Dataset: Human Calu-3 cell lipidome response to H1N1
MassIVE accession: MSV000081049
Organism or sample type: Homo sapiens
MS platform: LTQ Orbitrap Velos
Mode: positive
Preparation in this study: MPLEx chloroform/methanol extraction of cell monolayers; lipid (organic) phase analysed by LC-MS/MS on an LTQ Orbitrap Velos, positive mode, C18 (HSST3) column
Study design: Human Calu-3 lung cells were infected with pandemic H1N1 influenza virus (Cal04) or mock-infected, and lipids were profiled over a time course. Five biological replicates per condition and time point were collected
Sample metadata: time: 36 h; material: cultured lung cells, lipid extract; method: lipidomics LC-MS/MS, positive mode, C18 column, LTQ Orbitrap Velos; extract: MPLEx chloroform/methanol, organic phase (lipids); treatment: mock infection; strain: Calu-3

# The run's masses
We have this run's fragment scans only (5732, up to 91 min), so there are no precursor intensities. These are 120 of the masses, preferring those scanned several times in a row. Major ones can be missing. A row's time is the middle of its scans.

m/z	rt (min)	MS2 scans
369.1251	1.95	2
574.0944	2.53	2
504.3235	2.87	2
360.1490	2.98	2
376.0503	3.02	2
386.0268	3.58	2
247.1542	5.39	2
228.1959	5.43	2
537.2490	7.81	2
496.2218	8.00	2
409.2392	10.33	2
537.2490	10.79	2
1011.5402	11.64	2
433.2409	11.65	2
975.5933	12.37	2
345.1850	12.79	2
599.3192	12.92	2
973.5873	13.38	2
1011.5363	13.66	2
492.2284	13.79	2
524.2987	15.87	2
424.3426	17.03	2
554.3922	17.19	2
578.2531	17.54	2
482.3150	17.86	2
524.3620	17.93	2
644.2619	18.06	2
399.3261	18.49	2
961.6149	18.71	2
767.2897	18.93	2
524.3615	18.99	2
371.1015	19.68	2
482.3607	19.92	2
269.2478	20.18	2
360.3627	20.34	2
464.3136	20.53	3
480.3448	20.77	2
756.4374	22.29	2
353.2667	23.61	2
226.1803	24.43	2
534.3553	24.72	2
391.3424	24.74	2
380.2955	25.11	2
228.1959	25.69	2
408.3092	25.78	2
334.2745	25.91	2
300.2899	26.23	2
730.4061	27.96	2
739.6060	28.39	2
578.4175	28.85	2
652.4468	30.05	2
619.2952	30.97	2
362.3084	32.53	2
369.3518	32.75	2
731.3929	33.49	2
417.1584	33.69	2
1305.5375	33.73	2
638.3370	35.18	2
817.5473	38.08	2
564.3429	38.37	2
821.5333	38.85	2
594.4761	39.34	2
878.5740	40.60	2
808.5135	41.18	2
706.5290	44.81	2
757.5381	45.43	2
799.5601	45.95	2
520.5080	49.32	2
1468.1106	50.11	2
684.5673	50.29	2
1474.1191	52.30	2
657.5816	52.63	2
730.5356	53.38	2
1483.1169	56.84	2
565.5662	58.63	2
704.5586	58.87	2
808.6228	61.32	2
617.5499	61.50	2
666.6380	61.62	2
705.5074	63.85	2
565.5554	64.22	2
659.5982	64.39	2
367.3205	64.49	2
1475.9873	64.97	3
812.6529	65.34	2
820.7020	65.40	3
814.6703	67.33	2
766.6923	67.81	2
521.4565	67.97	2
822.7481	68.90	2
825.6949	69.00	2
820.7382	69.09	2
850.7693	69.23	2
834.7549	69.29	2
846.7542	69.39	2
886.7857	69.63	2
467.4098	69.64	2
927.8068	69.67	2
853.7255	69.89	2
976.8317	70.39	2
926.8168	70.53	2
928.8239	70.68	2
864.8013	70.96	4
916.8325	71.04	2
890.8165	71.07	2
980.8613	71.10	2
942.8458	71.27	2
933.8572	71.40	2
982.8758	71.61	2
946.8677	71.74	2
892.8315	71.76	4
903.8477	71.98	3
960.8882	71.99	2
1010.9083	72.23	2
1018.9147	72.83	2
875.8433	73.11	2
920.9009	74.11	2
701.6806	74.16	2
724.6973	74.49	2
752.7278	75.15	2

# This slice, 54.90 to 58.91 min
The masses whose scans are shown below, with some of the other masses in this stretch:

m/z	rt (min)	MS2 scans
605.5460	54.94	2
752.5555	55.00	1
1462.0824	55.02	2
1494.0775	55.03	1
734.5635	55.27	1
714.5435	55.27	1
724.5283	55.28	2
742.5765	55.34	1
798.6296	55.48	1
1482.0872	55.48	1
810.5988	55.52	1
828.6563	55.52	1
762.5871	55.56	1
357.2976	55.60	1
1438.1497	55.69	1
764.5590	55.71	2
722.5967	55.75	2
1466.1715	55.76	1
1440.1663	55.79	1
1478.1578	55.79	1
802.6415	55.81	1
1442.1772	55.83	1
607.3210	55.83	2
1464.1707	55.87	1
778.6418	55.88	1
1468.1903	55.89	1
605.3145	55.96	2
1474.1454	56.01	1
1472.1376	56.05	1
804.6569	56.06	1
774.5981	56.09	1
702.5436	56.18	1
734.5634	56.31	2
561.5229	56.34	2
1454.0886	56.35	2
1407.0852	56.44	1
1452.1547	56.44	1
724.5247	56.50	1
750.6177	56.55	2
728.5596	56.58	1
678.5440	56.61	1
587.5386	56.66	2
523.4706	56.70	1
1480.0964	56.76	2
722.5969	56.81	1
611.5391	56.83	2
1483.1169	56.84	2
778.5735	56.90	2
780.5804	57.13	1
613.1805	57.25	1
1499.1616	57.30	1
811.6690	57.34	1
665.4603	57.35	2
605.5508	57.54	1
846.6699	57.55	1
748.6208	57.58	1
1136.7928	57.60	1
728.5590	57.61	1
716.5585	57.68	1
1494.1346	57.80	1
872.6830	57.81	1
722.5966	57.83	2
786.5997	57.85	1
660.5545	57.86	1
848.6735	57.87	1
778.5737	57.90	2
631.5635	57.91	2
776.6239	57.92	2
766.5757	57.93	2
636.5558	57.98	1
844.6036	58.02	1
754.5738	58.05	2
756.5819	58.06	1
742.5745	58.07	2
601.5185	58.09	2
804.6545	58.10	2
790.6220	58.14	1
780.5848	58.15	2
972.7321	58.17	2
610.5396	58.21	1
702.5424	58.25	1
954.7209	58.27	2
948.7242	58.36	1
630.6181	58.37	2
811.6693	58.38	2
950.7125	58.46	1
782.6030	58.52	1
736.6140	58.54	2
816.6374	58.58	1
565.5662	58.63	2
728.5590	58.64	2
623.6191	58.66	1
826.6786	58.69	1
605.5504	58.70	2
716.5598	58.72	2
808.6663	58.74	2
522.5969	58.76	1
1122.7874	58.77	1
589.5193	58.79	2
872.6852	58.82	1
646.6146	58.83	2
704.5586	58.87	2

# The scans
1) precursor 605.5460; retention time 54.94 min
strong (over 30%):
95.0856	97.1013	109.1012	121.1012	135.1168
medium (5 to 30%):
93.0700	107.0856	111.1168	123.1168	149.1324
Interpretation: Small ions: 149.1324 C11H17+, 135.1168 C10H15+, 123.1168 C9H15+, 121.1012 C9H13+, 111.1168 C8H15+, 109.1012 C8H13+, 107.0856 C8H11+, 97.1013 C7H13+, 95.0856 C7H11+, 93.0700 C7H9+.

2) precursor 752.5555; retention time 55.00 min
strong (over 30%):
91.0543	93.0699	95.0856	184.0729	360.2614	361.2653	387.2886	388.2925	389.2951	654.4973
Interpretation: Small ions: 95.0856 C7H11+, 93.0699 C7H9+, 91.0543 C7H7+. Commonly read as 91.0543 (benzyl or tropylium), though other structures fit.

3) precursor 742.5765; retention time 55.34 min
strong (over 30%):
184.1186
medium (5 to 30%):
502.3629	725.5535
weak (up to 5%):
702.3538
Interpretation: Ion formula probably C42H81NO7P+. This scan alone may not settle the call. Some main peaks are unassigned, so the spectrum may be mixed.

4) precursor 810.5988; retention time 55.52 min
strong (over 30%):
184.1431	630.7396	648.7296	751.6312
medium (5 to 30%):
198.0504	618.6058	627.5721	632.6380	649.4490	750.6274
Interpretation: Ion formula probably C46H85NO8P+. This scan alone may not settle the call. Some main peaks are unassigned, so the spectrum may be mixed.

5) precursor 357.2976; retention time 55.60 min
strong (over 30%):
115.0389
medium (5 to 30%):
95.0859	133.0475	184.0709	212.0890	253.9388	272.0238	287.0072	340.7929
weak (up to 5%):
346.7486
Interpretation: Small ions: 115.0389 C5H7O3+, 95.0859 C7H11+.

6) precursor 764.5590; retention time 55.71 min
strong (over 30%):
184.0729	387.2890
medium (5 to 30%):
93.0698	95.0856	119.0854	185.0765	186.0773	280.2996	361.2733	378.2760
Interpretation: [M+H]+ of PC O-36:6, C44H78NO7P (rule-based lipid annotation).
Assigned peaks:
93.0698: C7H9+
95.0856: C7H11+
119.0854: C9H11+
184.0729: C5H15NO4P+
280.2996: C19H38N+
361.2733: C23H37O3+
378.2760: C19H41NO4P+
387.2890: C25H39O3+

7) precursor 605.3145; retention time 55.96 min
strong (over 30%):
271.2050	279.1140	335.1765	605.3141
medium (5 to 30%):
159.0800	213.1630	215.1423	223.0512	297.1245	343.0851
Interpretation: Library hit: Bis (2,4-di-tert-butylphenyl) pentaerythritol diphosphite; C33H50O6P2; [M+H]+; CC(C)(C)c1ccc(OP2OCC3(CO2)COP(Oc2ccc(C(C)(C)C)cc2C(C)(C)C)OC3)c(C(C)(C)C)c1.
Assigned peaks:
159.0800: C11H11O+
213.1630: C16H21+
215.1423: C15H19O+
223.0512: C11H12O3P+
271.2050: C19H27O+
279.1140: C15H20O3P+
335.1765: C19H28O3P+
605.3141: C33H51O6P2+ precursor

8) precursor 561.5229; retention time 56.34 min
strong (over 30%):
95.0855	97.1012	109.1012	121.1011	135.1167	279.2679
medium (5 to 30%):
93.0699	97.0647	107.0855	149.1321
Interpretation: Ion formula probably C37H69O3+. Confidence 0.87.
Assigned peaks:
93.0699: C7H9+
95.0855: C7H11+
97.0647: C6H9O+
97.1012: C7H13+
107.0855: C8H11+
109.1012: C8H13+
121.1011: C9H13+
135.1167: C10H15+
149.1321: C11H17+
279.2679: C19H35O+

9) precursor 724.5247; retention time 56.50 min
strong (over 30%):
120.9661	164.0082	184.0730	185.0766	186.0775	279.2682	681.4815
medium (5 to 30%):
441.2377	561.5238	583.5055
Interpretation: Composition C39H76NNaO7P+; not identified further. Confidence 0.96. Class: Glycerophospholipids.
Assigned peaks:
164.0082: C2H8NNaO4P+
279.2682: C19H35O+
441.2377: C21H39NaO6P+
583.5055: C37H68NaO3+
681.4815: C37H71NaO7P+ (loss of C2H5N)

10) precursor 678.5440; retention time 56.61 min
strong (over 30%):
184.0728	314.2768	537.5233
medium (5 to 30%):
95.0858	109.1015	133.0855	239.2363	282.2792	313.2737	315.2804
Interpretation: Composition C37H77NO7P+; not identified further. Confidence 0.99. Class: Glycerophospholipids.
Assigned peaks:
95.0858: C7H11+
109.1015: C8H13+
184.0728: C5H15NO4P+
239.2363: C16H31O+
282.2792: C18H36NO+
313.2737: C19H37O3+
537.5233: C35H69O3+

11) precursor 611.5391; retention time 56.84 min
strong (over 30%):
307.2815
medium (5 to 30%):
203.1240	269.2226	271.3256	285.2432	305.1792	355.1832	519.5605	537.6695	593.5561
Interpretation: Ion formula probably C41H71O3+. Some main peaks are unassigned, so the spectrum may be mixed.

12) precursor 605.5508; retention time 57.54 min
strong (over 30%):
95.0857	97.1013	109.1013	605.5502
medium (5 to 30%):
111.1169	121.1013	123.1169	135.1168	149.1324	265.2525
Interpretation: C39H73O4+; most likely C39H74O5 as [M+H-H2O]+. No structure assigned. Confidence 0.95. Class: Glycerolipids.
Assigned peaks:
95.0857: C7H11+
97.1013: C7H13+
109.1013: C8H13+
111.1169: C8H15+
121.1013: C9H13+
123.1169: C9H15+
135.1168: C10H15+
149.1324: C11H17+
265.2525: C18H33O+
605.5502: C39H73O4+ precursor

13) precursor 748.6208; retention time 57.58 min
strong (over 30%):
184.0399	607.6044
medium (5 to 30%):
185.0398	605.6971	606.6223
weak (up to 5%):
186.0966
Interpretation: Composition C42H87NO7P+; not identified further. Confidence 0.97. Class: Glycerophospholipids.
Assigned peaks:
607.6044: C40H79O3+

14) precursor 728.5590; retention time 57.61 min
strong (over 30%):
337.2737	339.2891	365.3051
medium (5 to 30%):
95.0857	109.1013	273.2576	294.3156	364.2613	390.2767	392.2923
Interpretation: C41H79NO7P+; most likely C41H78NO7P as [M+H]+. No structure assigned. Confidence 1.00. Class: Glycerophospholipids.
Assigned peaks:
95.0857: C7H11+
109.1013: C8H13+
273.2576: C20H33+
294.3156: C20H40N+
337.2737: C21H37O3+
339.2891: C21H39O3+
364.2613: C18H39NO4P+
365.3051: C23H41O3+
390.2767: C20H41NO4P+
392.2923: C20H43NO4P+

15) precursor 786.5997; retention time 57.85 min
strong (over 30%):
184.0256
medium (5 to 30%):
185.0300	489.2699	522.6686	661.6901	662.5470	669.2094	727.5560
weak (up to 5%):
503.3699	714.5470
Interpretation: Ion formula probably C44H85NO8P+.

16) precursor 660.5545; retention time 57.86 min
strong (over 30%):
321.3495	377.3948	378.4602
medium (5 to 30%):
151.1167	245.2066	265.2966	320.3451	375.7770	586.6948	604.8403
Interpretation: Ion formula probably C41H74NO5+. This scan alone may not settle the call.

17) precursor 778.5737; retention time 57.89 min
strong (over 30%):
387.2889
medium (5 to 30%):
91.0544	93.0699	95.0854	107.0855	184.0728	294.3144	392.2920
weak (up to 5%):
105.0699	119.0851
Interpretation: Composition C45H81NO7P+; not identified further. Confidence 1.00. Class: Glycerophospholipids.
Assigned peaks:
91.0544: C7H7+
93.0699: C7H9+
95.0854: C7H11+
105.0699: C8H9+
107.0855: C8H11+
119.0851: C9H11+
184.0728: C5H15NO4P+
294.3144: C20H40N+
387.2889: C25H39O3+
392.2920: C20H43NO4P+

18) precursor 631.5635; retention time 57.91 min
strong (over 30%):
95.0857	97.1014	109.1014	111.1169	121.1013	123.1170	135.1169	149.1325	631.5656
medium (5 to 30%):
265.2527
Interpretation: Ion formula probably C41H75O4+.
Assigned peaks:
95.0857: C7H11+
97.1014: C7H13+
109.1014: C8H13+
111.1169: C8H15+
121.1013: C9H13+
123.1170: C9H15+
135.1169: C10H15+
149.1325: C11H17+
265.2527: C18H33O+
631.5656: C41H75O4+ precursor

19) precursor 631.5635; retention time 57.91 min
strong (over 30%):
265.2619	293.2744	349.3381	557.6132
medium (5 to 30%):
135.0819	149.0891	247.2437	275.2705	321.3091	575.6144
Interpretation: Composition C41H75O4+; not identified further. This scan alone may not settle the call.

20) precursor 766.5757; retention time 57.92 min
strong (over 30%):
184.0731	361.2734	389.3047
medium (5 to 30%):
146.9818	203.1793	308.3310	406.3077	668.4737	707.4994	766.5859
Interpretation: Composition C44H81NO7P+; not identified further. Confidence 1.00. Class: Glycerophospholipids.
Assigned peaks:
184.0731: C5H15NO4P+
203.1793: C15H23+
308.3310: C21H42N+
361.2734: C23H37O3+
389.3047: C25H41O3+
406.3077: C21H45NO4P+
707.4994: C41H72O7P+ (loss of C3H9N)

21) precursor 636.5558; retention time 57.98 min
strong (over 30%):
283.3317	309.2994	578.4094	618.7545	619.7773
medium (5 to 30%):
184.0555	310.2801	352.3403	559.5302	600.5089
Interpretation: Ion formula probably C39H74NO5+.

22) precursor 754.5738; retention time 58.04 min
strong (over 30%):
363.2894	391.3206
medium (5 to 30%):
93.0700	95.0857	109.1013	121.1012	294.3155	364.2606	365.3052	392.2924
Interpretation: Composition C43H81NO7P+; not identified further. Confidence 1.00. Class: Glycerophospholipids.
Assigned peaks:
93.0700: C7H9+
95.0857: C7H11+
109.1013: C8H13+
121.1012: C9H13+
294.3155: C20H40N+
363.2894: C23H39O3+
364.2606: C18H39NO4P+
365.3052: C23H41O3+
391.3206: C25H43O3+
392.2924: C20H43NO4P+

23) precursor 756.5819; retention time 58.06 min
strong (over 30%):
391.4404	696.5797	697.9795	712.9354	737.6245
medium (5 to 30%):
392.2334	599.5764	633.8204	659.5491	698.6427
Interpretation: Composition C43H81NO7P+; not identified further. The selected precursor is its M+2 isotope peak.

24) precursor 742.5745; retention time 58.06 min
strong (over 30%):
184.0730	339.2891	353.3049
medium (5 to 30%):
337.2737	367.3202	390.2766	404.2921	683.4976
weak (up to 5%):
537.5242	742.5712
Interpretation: Ion formula probably C42H81NO7P+.
Assigned peaks:
184.0730: C5H15NO4P+
337.2737: C21H37O3+
339.2891: C21H39O3+
353.3049: C22H41O3+
367.3202: C23H43O3+
390.2766: C20H41NO4P+
404.2921: C21H43NO4P+
537.5242: C35H69O3+
742.5712: C42H81NO7P+ precursor

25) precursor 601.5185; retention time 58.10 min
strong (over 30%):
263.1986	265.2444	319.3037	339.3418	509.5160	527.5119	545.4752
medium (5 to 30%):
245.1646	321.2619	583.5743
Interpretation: Ion formula probably C39H69O4+.

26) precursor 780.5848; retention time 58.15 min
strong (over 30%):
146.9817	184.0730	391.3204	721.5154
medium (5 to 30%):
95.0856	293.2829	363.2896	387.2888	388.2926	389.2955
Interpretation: Small ions: 95.0856 C7H11+.

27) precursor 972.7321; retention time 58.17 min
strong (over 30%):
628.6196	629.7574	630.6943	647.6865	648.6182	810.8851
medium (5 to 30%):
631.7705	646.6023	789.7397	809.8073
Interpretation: Ion formula probably C54H102NO13+. This scan alone may not settle the call.

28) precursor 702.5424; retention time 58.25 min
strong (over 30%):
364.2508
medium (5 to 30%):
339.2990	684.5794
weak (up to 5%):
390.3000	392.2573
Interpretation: Ion formula probably C39H77NO7P+. This scan alone may not settle the call.

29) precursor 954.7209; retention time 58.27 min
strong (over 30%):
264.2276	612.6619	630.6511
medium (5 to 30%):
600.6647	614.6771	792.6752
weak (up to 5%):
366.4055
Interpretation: Composition C54H100NO12+; not identified further. This scan alone may not settle the call.

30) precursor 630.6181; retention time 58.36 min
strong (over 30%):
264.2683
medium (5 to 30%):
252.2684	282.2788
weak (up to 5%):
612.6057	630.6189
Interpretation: [M+H-H2O]+ of Cer 18:1;O2/24:1, C42H81NO3 (rule-based lipid annotation).
Assigned peaks:
252.2684: C17H34N+
264.2683: C18H34N+
282.2788: C18H36NO+
630.6189: C42H80NO2+ precursor

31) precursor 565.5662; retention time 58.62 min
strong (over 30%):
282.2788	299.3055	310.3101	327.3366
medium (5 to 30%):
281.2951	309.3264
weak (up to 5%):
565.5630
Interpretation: Tentatively N-[2-(hexadecanoylamino)ethyl]octadecanamide, CCCCCCCCCCCCCCCCCC(=O)NCCNC(=O)CCCCCCCCCCCCCCC or a related isomer (C36H72N2O2, [M+H]+). Confidence 0.52. Class: Fatty Acyls.
Ranked candidates for C36H72N2O2 [M+H]+:
44% N-[2-(hexadecanoylamino)ethyl]octadecanamide, CCCCCCCCCCCCCCCCCC(=O)NCCNC(=O)CCCCCCCCCCCCCCC
56% other
Assigned peaks:
281.2951: C18H37N2+
282.2788: C18H36NO+
299.3055: C18H39N2O+
309.3264: C20H41N2+
310.3101: C20H40NO+
327.3366: C20H43N2O+
565.5630: C36H73N2O2+ precursor

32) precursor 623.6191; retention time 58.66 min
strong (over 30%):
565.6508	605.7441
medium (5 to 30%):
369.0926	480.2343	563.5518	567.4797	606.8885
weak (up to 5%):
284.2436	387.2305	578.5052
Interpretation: Reads as inorganic or metal-containing ion. This scan alone may not settle the call. Confidence 0.78.

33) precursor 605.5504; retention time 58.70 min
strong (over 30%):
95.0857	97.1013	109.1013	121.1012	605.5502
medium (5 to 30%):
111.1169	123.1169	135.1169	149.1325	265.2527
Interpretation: C39H73O4+; most likely C39H74O5 as [M+H-H2O]+. No structure assigned. Confidence 0.95. Class: Glycerolipids.
Assigned peaks:
95.0857: C7H11+
97.1013: C7H13+
109.1013: C8H13+
111.1169: C8H15+
121.1012: C9H13+
123.1169: C9H15+
135.1169: C10H15+
149.1325: C11H17+
265.2527: C18H33O+
605.5502: C39H73O4+ precursor

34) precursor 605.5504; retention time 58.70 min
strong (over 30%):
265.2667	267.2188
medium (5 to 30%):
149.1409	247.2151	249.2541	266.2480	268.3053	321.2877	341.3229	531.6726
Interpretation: Composition C39H73O4+; not identified further. This scan alone may not settle the call.

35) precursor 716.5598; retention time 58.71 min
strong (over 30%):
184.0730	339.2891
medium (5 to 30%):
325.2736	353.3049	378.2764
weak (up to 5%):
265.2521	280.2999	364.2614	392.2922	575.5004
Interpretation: Level 3: PC O-32:2 | C40H78NO7P | [M+H]+.
Assigned peaks:
184.0730: C5H15NO4P+
325.2736: C20H37O3+
339.2891: C21H39O3+
353.3049: C22H41O3+
378.2764: C19H41NO4P+
392.2922: C20H43NO4P+

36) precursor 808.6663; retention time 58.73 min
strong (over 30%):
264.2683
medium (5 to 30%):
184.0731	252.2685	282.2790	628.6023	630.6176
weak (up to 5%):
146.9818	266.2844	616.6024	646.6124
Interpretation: hexosylceramide; HexCer 18:1;O2/24:2; C48H89NO8; [M+H]+.
Assigned peaks:
252.2685: C17H34N+
264.2683: C18H34N+
282.2790: C18H36NO+
628.6023: C42H78NO2+
630.6176: C42H80NO2+

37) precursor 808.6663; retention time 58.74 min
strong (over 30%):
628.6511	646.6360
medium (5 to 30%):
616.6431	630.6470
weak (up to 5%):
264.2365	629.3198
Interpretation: Composition C48H90NO8+; not identified further. Confidence 0.98. Class: Sphingolipids. This scan alone may not settle the call.

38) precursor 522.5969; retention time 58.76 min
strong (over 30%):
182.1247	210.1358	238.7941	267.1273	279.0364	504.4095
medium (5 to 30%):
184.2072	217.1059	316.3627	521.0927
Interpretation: Ion formula probably C36H76N+.

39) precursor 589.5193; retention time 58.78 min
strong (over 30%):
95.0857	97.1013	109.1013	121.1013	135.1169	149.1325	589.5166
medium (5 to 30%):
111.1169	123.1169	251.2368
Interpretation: Composition C38H69O4+; not identified further. Confidence 0.99. Class: Glycerolipids.
Assigned peaks:
95.0857: C7H11+
97.1013: C7H13+
109.1013: C8H13+
111.1169: C8H15+
121.1013: C9H13+
123.1169: C9H15+
135.1169: C10H15+
149.1325: C11H17+
251.2368: C17H31O+
589.5166: C38H69O4+ precursor

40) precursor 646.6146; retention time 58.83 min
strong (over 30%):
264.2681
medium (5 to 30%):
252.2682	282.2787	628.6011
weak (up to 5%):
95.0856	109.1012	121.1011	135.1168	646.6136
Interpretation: Lipid: Cer 18:1;O2/24:2 (C42H79NO3, [M+H]+).
Assigned peaks:
95.0856: C7H11+
252.2682: C17H34N+
264.2681: C18H34N+
282.2787: C18H36NO+
628.6011: C42H78NO2+ (loss of H2O)
646.6136: C42H80NO3+ precursor

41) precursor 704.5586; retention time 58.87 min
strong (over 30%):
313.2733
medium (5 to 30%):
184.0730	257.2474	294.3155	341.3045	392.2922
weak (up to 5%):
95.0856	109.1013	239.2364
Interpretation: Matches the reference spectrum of PE O-34:1: C39H78NO7P, ion [M+H]+. Belongs to ether phosphatidylethanolamine.
Assigned peaks:
95.0856: C7H11+
109.1013: C8H13+
184.0730: C5H15NO4P+
239.2364: C16H31O+
257.2474: C16H33O2+
294.3155: C20H40N+
313.2733: C19H37O3+
341.3045: C21H41O3+
392.2922: C20H43NO4P+

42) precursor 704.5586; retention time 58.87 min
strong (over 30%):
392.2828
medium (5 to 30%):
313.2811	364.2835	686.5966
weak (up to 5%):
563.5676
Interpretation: Composition C39H79NO7P+; not identified further. This scan alone may not settle the call. Some main peaks are unassigned, so the spectrum may be mixed.

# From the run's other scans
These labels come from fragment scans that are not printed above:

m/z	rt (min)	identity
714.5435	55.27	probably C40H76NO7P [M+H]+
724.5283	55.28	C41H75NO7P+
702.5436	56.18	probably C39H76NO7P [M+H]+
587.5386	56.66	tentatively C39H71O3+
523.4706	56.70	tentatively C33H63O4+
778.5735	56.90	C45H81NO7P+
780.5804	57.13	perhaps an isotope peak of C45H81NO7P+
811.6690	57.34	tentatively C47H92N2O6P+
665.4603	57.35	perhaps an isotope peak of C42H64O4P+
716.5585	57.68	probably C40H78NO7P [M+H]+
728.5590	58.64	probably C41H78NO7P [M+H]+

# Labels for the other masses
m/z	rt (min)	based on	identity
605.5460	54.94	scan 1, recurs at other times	unknown (perhaps background, or a peak's tail)
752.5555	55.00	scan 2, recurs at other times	unknown (perhaps background, or a peak's tail)
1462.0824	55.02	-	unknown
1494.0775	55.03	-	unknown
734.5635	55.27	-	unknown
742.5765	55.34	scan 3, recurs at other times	tentatively C42H81NO7P+ (the spectrum may be mixed) (perhaps background, or a peak's tail)
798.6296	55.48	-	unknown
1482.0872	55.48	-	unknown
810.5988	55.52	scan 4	tentatively C46H85NO8P+ (the spectrum may be mixed)
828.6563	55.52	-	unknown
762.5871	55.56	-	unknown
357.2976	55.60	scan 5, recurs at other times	unknown (perhaps background, or a peak's tail)
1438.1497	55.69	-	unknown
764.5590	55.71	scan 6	PC O-36:6, C44H78NO7P [M+H]+
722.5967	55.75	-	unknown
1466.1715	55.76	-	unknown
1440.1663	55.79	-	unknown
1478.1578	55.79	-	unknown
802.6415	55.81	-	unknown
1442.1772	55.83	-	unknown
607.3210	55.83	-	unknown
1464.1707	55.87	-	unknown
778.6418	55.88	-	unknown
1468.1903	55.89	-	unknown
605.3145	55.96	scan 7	putatively Bis (2,4-di-tert-butylphenyl) pentaerythritol diphosphite, C33H50O6P2 [M+H]+, usually a lab contaminant
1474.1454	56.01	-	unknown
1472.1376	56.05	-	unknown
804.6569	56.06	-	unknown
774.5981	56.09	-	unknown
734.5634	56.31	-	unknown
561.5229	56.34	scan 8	tentatively C37H69O3+
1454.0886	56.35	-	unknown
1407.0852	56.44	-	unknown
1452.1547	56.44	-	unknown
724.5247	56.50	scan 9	C39H76NNaO7P+
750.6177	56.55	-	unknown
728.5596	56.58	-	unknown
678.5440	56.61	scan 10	C37H77NO7P+
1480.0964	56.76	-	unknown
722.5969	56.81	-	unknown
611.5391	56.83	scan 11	tentatively C41H71O3+ (the spectrum may be mixed)
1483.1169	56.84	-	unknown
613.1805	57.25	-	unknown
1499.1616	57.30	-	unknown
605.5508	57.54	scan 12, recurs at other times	probably C39H74O5 [M+H-H2O]+ (perhaps background, or a peak's tail)
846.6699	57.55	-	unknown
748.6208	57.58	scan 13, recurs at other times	C42H87NO7P+ (perhaps background, or a peak's tail)
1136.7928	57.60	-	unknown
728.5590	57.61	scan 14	probably C41H78NO7P [M+H]+
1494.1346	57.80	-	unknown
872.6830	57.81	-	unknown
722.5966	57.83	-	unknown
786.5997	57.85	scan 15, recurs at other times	tentatively C44H85NO8P+ (perhaps background, or a peak's tail)
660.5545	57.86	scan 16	tentatively C41H74NO5+
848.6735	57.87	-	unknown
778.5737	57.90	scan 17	C45H81NO7P+
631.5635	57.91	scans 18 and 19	tentatively C41H75O4+
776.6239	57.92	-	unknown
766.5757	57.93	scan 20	C44H81NO7P+
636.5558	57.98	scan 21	tentatively C39H74NO5+
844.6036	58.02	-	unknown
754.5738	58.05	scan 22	C43H81NO7P+
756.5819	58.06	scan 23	perhaps an isotope peak of C43H81NO7P+
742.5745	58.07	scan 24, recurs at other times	tentatively C42H81NO7P+ (perhaps background, or a peak's tail)
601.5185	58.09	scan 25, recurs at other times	tentatively C39H69O4+ (perhaps background, or a peak's tail)
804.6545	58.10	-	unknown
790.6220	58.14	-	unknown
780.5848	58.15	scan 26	unknown
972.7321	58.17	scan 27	tentatively C54H102NO13+
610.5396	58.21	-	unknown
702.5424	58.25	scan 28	tentatively C39H77NO7P+
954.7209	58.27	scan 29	probably C54H100NO12+
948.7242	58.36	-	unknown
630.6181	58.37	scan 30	Cer 18:1;O2/24:1, C42H81NO3 [M+H-H2O]+
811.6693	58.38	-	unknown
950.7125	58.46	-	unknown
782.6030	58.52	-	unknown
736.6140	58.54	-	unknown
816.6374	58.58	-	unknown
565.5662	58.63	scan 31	tentatively N-[2-(hexadecanoylamino)ethyl]octadecanamide or an isomer, C36H72N2O2 [M+H]+, usually a lab contaminant
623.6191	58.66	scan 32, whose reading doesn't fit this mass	unknown
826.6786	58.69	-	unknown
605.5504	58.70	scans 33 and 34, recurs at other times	probably C39H74O5 [M+H-H2O]+ (perhaps background, or a peak's tail)
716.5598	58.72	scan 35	PC O-32:2, C40H78NO7P [M+H]+
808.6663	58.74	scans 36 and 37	HexCer 18:1;O2/24:2, C48H89NO8 [M+H]+
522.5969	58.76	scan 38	tentatively C36H76N+
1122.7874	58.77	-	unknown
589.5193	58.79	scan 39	C38H69O4+
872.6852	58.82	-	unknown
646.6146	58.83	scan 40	Cer 18:1;O2/24:2, C42H79NO3 [M+H]+
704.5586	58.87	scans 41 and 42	putatively PE O-34:1, C39H78NO7P [M+H]+